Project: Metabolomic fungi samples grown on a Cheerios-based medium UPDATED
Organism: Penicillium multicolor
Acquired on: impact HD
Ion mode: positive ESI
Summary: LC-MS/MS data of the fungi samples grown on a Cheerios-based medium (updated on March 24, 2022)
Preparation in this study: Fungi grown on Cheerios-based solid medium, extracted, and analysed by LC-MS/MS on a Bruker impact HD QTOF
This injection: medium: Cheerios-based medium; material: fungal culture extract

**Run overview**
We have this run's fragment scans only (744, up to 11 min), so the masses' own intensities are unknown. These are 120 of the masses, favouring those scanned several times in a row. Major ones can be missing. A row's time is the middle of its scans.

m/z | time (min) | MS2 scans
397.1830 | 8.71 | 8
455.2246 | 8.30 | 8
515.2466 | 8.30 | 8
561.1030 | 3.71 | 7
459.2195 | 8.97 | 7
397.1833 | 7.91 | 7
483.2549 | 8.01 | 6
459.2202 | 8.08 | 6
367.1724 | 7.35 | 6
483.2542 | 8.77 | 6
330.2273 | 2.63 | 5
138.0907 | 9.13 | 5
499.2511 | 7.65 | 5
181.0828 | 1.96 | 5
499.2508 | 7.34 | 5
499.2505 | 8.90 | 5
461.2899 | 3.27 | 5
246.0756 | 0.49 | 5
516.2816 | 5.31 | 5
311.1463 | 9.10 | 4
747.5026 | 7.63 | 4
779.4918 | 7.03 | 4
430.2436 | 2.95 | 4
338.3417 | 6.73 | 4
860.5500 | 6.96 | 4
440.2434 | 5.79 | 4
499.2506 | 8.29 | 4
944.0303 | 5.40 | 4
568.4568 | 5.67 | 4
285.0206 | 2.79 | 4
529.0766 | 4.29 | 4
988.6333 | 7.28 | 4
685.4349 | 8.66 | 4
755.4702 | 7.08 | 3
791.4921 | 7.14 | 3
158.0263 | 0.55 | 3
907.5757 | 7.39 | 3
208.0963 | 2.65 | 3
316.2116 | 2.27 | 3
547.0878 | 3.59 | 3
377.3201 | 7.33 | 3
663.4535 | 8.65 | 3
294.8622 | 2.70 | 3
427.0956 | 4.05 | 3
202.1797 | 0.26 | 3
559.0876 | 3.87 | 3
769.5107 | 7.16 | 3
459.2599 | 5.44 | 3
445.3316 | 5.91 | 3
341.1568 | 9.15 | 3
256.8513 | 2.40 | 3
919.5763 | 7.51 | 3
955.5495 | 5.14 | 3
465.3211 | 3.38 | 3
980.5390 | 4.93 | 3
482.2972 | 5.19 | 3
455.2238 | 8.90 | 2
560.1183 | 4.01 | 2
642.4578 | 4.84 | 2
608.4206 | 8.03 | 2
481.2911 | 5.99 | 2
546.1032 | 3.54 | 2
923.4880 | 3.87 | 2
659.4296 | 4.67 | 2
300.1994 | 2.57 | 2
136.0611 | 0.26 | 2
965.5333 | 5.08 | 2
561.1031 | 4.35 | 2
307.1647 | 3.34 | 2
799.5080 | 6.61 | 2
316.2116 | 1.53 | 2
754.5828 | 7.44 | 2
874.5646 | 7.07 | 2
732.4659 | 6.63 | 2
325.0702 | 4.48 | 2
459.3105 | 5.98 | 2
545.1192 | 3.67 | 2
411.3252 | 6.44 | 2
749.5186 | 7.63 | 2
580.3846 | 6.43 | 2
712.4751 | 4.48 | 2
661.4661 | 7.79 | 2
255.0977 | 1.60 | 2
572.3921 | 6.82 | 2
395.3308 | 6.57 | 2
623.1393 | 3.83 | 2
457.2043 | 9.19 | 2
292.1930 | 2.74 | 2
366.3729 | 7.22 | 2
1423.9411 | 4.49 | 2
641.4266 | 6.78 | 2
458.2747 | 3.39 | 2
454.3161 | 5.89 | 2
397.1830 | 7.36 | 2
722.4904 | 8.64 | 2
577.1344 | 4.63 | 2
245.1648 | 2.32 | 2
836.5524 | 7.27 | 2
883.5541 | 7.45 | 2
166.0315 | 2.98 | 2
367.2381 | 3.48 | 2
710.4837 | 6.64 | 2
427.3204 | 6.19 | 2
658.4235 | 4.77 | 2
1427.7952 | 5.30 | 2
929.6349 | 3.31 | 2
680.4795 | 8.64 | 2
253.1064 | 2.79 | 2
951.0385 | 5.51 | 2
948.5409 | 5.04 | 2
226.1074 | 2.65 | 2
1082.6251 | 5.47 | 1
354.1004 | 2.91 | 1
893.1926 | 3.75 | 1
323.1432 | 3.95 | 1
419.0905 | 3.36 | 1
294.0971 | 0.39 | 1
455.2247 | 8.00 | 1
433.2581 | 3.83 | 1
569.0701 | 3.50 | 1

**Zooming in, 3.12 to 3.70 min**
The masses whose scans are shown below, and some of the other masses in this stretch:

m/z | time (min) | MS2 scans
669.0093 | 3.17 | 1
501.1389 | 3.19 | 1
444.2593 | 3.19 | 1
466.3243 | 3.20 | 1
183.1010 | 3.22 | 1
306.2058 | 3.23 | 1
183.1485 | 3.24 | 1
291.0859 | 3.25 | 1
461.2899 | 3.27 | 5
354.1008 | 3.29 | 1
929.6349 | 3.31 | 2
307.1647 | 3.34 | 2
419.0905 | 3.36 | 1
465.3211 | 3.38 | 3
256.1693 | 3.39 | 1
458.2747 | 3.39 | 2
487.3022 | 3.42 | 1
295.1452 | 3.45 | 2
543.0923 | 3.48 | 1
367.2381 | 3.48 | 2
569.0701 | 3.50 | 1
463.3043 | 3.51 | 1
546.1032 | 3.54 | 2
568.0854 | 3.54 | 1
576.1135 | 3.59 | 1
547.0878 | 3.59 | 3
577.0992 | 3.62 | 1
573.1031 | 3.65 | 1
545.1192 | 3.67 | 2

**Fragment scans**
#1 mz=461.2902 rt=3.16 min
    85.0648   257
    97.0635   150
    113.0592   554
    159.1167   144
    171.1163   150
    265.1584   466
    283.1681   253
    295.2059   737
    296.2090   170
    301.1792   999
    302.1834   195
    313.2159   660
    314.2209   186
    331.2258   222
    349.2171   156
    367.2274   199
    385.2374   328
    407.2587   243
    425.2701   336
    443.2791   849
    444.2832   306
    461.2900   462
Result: Ion formula probably C27H41O6+.
Assigned peaks:
- 85.0648 = C5H9O+
- 97.0635 = C6H9O+
- 113.0592 = C6H9O2+
- 159.1167 = C12H15+
- 171.1163 = C13H15+
- 283.1681 = C19H23O2+ loss of C8H18O4
- 301.1792 = C19H25O3+ loss of C8H16O3
- 313.2159 = C21H29O2+ loss of C6H12O4
- 331.2258 = C21H31O3+ loss of C6H10O3
- 443.2791 = C27H39O5+ loss of H2O
- 461.2900 = C27H41O6+ (precursor)

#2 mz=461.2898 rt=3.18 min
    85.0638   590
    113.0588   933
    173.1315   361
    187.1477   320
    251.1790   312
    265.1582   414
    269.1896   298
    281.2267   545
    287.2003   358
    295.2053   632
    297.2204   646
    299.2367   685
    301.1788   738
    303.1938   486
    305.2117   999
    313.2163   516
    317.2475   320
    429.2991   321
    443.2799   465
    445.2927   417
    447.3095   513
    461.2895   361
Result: Ion formula probably C27H41O6+. A better scan would help confirm this.
Assigned peaks:
- 85.0638 = C5H9O+
- 113.0588 = C6H9O2+
- 173.1315 = C13H17+
- 187.1477 = C14H19+
- 251.1790 = C19H23+
- 269.1896 = C19H25O+ loss of C8H16O5
- 287.2003 = C19H27O2+ loss of C8H14O4
- 295.2053 = C21H27O+ loss of C6H14O5
- 297.2204 = C21H29O+ loss of C6H12O5
- 299.2367 = C21H31O+ loss of C6H10O5
- 301.1788 = C19H25O3+ loss of C8H16O3
- 303.1938 = C19H27O3+ loss of C8H14O3
- 317.2475 = C21H33O2+ loss of C6H8O4
- 461.2895 = C27H41O6+ (precursor)

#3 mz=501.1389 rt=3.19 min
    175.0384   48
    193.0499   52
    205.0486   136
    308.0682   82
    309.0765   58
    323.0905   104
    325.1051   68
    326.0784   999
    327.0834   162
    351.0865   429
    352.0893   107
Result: C25H25O11+; most likely C25H24O11 as [M+H]+. No structure assigned.
Assigned peaks:
- 175.0384 = C10H7O3+
- 205.0486 = C11H9O4+
- 323.0905 = C19H15O5+ loss of C6H10O6
- 325.1051 = C19H17O5+ loss of C6H8O6
- 326.0784 = C18H14O6+•

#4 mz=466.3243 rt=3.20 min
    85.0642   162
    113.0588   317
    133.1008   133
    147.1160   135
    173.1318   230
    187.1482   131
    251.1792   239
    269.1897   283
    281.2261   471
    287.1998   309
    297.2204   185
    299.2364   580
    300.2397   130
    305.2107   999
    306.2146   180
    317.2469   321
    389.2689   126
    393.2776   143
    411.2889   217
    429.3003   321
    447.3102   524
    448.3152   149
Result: Low-mass fragments fit 173.1318 C13H17+, 147.1160 C11H15+, 133.1008 C10H13+, 85.0642 C5H9O+.

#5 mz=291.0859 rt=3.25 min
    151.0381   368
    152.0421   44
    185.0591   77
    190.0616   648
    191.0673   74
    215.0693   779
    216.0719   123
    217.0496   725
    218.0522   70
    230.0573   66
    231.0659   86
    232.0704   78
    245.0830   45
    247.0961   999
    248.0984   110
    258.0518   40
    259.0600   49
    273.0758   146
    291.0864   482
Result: Ion formula C15H15O6+; adduct and structure open.
Assigned peaks:
- 151.0381 = C8H7O3+ loss of C7H8O3
- 185.0591 = C12H9O2+ loss of C3H6O4
- 190.0616 = C11H10O3+•
- 215.0693 = C13H11O3+ loss of C2H4O3
- 247.0961 = C14H15O4+ loss of CO2
- 259.0600 = C14H11O5+ loss of CH4O
- 273.0758 = C15H13O5+ loss of H2O
- 291.0864 = C15H15O6+ (precursor)
Ranked candidates for C15H14O6 [M+H]+:
- Corymbiferan lactone C, COc1cc(O)c2c(CO)cc(OC)c3c2c1COC3=O, p=0.09
- Hispidulone B, COc1cc(O)c2c(C)cc(O)c3c2c1C(OC)OC3=O, p=0.08
- COC(=O)CC(=O)c1c(C)cc2cc(O)cc(O)c2c1O, p=0.07
- not listed, p=0.76

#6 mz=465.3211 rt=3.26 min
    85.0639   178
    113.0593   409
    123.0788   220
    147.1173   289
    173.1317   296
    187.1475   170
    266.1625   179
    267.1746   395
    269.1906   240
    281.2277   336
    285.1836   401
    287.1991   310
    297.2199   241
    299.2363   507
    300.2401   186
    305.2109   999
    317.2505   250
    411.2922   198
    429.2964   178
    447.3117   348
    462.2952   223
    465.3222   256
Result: Ion formula probably C27H45O6+.

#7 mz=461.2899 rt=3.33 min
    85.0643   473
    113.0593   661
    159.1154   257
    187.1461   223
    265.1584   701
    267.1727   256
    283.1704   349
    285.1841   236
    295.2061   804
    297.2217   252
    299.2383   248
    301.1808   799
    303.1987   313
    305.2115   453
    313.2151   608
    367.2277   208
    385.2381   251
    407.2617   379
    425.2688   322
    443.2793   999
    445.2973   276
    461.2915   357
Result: Ion formula probably C27H41O6+. A better scan would help confirm this.

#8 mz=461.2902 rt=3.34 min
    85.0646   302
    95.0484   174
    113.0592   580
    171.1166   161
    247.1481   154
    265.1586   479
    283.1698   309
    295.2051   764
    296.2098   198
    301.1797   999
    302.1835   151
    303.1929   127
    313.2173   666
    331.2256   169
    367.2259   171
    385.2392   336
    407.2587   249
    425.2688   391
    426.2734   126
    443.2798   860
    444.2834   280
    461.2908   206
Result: Ion formula probably C27H41O6+.

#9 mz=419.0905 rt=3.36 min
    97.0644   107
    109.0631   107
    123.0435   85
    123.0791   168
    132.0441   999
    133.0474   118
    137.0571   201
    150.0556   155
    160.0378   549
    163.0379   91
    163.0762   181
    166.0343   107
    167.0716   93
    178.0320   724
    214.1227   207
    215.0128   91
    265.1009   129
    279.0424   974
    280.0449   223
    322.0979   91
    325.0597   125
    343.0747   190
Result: Low-mass fragments fit 97.0644 C6H9O+.

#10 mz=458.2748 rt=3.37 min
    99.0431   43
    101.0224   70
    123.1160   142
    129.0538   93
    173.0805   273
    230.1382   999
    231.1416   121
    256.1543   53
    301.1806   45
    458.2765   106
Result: C23H40NO8+; most likely C23H39NO8 as [M+H]+. No structure assigned. Class: Carboxylic acids and derivatives.
Assigned peaks:
- 99.0431 = C5H7O2+
- 101.0224 = C4H5O3+
- 123.1160 = C9H15+
- 129.0538 = C6H9O3+
- 173.0805 = C8H13O4+
- 230.1382 = C11H20NO4+
- 256.1543 = C13H22NO4+
- 458.2765 = C23H40NO8+ (precursor)
Ranked candidates for C23H39NO8 [M+H]+:
- CCOC(=O)CCC(=O)OCCN1C(C)(C)CC(OC(=O)CCC(=O)OCC)CC1(C)C (in silico), p=0.22
- not listed, p=0.78

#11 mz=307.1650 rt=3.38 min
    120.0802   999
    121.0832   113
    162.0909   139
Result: C16H23N2O4+; most likely C16H22N2O4 as [M+H]+. No structure assigned. Class: Carboxylic acids and derivatives.
Assigned peaks:
- 120.0802 = C8H10N+ loss of C8H13NO4
- 162.0909 = C10H12NO+ loss of C6H11NO3

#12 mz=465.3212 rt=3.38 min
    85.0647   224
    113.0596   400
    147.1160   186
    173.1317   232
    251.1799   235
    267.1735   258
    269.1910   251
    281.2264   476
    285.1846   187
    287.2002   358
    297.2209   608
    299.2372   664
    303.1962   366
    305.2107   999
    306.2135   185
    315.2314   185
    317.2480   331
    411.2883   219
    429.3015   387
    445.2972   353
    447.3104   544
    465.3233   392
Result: Precursor loses H2O to 447.3104, 3 H2O to 411.2883. Low-mass fragments fit 173.1317 C13H17+, 147.1160 C11H15+, 113.0596 C6H9O2+, 85.0647 C5H9O+.

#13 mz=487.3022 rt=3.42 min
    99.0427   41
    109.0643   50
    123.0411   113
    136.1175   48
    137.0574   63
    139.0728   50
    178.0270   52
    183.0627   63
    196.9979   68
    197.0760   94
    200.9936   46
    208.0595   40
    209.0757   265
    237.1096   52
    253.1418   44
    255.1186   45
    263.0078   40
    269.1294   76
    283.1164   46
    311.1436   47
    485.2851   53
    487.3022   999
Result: Ion formula probably C27H44NaO6+.

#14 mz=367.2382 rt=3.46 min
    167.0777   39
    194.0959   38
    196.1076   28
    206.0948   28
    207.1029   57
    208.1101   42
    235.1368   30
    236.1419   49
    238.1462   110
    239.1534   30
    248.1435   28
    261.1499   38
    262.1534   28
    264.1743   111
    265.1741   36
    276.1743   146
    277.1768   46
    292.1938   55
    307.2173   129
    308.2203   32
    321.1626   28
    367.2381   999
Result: Neutral formula C23H30N2O2 ([M+H]+); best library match Fumigaclavine C, SMILES C=CC(C)(C)c1[nH]c2cccc3c2c1CC1C3C(OC(C)=O)C(C)CN1C. Isomers are not excluded. Belongs to Alkaloids and derivatives / Ergoline and derivatives.
Assigned peaks:
- 194.0959 = C14H12N+ loss of C9H19NO2
- 206.0948 = C15H12N+ loss of C8H19NO2
- 207.1029 = C15H13N+•
- 236.1419 = C17H18N+ loss of C6H13NO2
- 238.1462 = C16H18N2+•
- 239.1534 = C16H19N2+ loss of C7H12O2
- 261.1499 = C19H19N+•
- 264.1743 = C19H22N+ loss of C4H9NO2
- 276.1743 = C20H22N+ loss of C3H9NO2
- 367.2381 = C23H31N2O2+ (precursor)

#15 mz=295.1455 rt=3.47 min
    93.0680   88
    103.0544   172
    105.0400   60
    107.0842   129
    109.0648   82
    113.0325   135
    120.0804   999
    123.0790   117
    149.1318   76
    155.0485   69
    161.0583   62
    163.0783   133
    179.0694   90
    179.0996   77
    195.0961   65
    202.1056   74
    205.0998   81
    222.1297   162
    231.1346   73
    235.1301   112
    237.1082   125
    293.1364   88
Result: Low-mass fragments fit 149.1318 C11H17+, 120.0804 C8H10N+, 109.0648 C7H9O+, 103.0544 C8H7+. Often a marker: 120.0804 (phenylalanine immonium); isomers are possible.

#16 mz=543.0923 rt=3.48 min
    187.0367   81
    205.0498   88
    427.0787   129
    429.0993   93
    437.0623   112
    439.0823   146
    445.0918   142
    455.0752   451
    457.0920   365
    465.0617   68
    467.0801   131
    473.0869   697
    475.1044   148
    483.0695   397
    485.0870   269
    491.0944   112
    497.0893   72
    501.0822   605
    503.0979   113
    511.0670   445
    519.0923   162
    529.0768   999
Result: Ion formula probably C29H19O11+. Another ion of the same compound would help confirm this.

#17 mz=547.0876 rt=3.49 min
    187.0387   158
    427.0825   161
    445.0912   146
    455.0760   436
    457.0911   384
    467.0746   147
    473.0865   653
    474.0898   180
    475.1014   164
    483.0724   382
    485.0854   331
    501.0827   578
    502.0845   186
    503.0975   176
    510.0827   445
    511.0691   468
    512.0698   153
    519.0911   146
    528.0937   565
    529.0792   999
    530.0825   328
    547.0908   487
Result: C17H18F2N8O9P+ fits the precursor's mass; [M+H]+ of C17H17F2N8O9P. Structure not assigned.
Assigned peaks:
- 473.0865 = C15H16F2N8O6P+ loss of C2H2O3
- 483.0724 = C16H14F2N8O6P+ loss of CH2O2 + H2O
- 501.0827 = C16H16F2N8O7P+ loss of CH2O2
- 503.0975 = C16H18F2N8O7P+ loss of CO2
- 519.0911 = C16H18F2N8O8P+ loss of CO
- 529.0792 = C17H16F2N8O8P+ loss of H2O
- 547.0908 = C17H18F2N8O9P+ (precursor)

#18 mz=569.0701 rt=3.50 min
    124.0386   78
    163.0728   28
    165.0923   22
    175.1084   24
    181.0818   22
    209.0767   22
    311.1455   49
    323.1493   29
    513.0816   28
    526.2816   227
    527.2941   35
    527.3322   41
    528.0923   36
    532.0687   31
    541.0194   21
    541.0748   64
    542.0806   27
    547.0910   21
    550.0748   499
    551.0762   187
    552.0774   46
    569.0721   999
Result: Precursor loses CO to 541.0748. Low-mass fragments fit 124.0386 C6H6NO2+.

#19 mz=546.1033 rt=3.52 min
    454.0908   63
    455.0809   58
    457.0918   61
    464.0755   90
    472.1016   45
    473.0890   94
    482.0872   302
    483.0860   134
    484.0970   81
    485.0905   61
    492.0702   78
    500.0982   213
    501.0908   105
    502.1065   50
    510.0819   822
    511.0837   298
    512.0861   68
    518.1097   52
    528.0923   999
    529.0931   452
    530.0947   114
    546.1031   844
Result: C28H20NO11+; most likely C28H19NO11 as [M+H]+. No structure assigned.
Assigned peaks:
- 454.0908 = C26H16NO7+ loss of C2H4O4
- 457.0918 = C26H17O8+ loss of C2H3NO3
- 464.0755 = C27H14NO7+
- 472.1016 = C26H18NO8+ loss of C2H2O3
- 510.0819 = C28H16NO9+ loss of 2 H2O
- 528.0923 = C28H18NO10+ loss of H2O
- 546.1031 = C28H20NO11+ (precursor)
Ranked candidates for C28H19NO11 [M+H]+:
- Plastatin, CC1Cc2cc3c(c(O)c2C(=O)O1)C(=O)C(=C1C(=O)c2c(cc4c(c2O)C(=O)OC(C)C4)C(O)=C1N)C(=O)C3=O, p=0.33
- not listed, p=0.67

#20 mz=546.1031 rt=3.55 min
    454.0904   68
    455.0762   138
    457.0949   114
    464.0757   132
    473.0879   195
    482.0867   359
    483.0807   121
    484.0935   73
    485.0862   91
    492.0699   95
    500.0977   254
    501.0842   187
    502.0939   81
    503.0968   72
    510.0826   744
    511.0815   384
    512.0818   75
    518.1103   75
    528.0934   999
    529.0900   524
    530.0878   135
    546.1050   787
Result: Precursor loses CH2O2 to 500.0977, CH2O2 + H2O to 482.0867.

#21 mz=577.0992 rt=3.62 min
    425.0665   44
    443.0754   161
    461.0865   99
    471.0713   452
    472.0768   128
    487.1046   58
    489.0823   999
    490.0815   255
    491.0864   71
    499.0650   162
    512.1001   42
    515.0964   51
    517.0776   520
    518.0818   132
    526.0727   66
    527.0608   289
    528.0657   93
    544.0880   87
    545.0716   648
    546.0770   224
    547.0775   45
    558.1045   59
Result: Precursor loses CH4O to 545.0716, C2H4O2 to 517.0776.

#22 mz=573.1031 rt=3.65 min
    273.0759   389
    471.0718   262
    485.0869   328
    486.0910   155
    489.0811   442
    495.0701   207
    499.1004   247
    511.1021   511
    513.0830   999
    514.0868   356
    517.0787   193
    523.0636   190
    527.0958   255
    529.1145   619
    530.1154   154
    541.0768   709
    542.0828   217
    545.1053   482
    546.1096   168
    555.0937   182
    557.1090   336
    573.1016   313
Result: Level 4: C23H18ClFN8O7 | [M+H]+.
Assigned peaks:
- 471.0718 = C19H13ClFN8O4+ loss of C4H6O3
- 499.1004 = C21H17ClFN8O4+ loss of C2H2O3
- 511.1021 = C22H17ClFN8O4+ loss of CH2O3
- 517.0787 = C22H17ClFN5O7+•
- 523.0636 = C22H13ClFN8O5+
- 527.0958 = C22H17ClFN8O5+ loss of CH2O2
- 529.1145 = C22H19ClFN8O5+ loss of CO2
- 541.0768 = C22H15ClFN8O6+ loss of CH4O
- 545.1053 = C22H19ClFN8O6+ loss of CO
- 555.0937 = C23H17ClFN8O6+ loss of H2O
- 573.1016 = C23H19ClFN8O7+ (precursor)

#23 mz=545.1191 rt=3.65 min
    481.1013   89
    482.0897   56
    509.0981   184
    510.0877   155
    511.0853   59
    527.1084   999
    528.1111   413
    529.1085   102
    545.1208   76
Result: Precursor loses H2O to 527.1084, 2 H2O to 509.0981.

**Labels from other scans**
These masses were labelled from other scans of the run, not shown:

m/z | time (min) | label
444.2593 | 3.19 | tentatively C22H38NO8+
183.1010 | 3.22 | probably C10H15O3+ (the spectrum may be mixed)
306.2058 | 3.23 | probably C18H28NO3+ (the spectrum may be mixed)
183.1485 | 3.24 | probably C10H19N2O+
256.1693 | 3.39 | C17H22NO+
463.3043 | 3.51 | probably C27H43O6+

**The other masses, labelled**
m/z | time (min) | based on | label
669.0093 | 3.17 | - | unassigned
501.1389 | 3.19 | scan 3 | probably C25H24O11 [M+H]+
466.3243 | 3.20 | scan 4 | unassigned
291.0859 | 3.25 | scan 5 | C15H15O6+
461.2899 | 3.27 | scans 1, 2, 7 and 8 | tentatively C27H41O6+
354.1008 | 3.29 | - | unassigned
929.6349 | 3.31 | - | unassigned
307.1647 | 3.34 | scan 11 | probably C16H22N2O4 [M+H]+
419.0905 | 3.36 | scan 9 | unassigned
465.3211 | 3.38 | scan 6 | tentatively C27H45O6+
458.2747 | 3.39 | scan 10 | probably C23H39NO8 [M+H]+
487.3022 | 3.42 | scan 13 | tentatively C27H44NaO6+
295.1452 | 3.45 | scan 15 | unassigned
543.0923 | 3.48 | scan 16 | tentatively C29H19O11+
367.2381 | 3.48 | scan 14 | putatively Fumigaclavine C, C23H30N2O2 [M+H]+
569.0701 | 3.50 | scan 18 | unassigned
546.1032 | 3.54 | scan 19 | probably C28H19NO11 [M+H]+
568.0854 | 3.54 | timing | probably [M+Na]+ of the molecule that gives 546.1032 (C28H19NO11)
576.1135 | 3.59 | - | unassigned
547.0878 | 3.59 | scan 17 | probably C17H17F2N8O9P [M+H]+
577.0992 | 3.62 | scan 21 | unassigned
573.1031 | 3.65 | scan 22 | probably C23H18ClFN8O7 [M+H]+
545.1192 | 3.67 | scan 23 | unassigned

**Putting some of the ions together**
- At 3.54 min, 2 masses probably come from one molecule, C28H19NO11: 546.1032 [M+H]+ and 568.0854 [M+Na]+.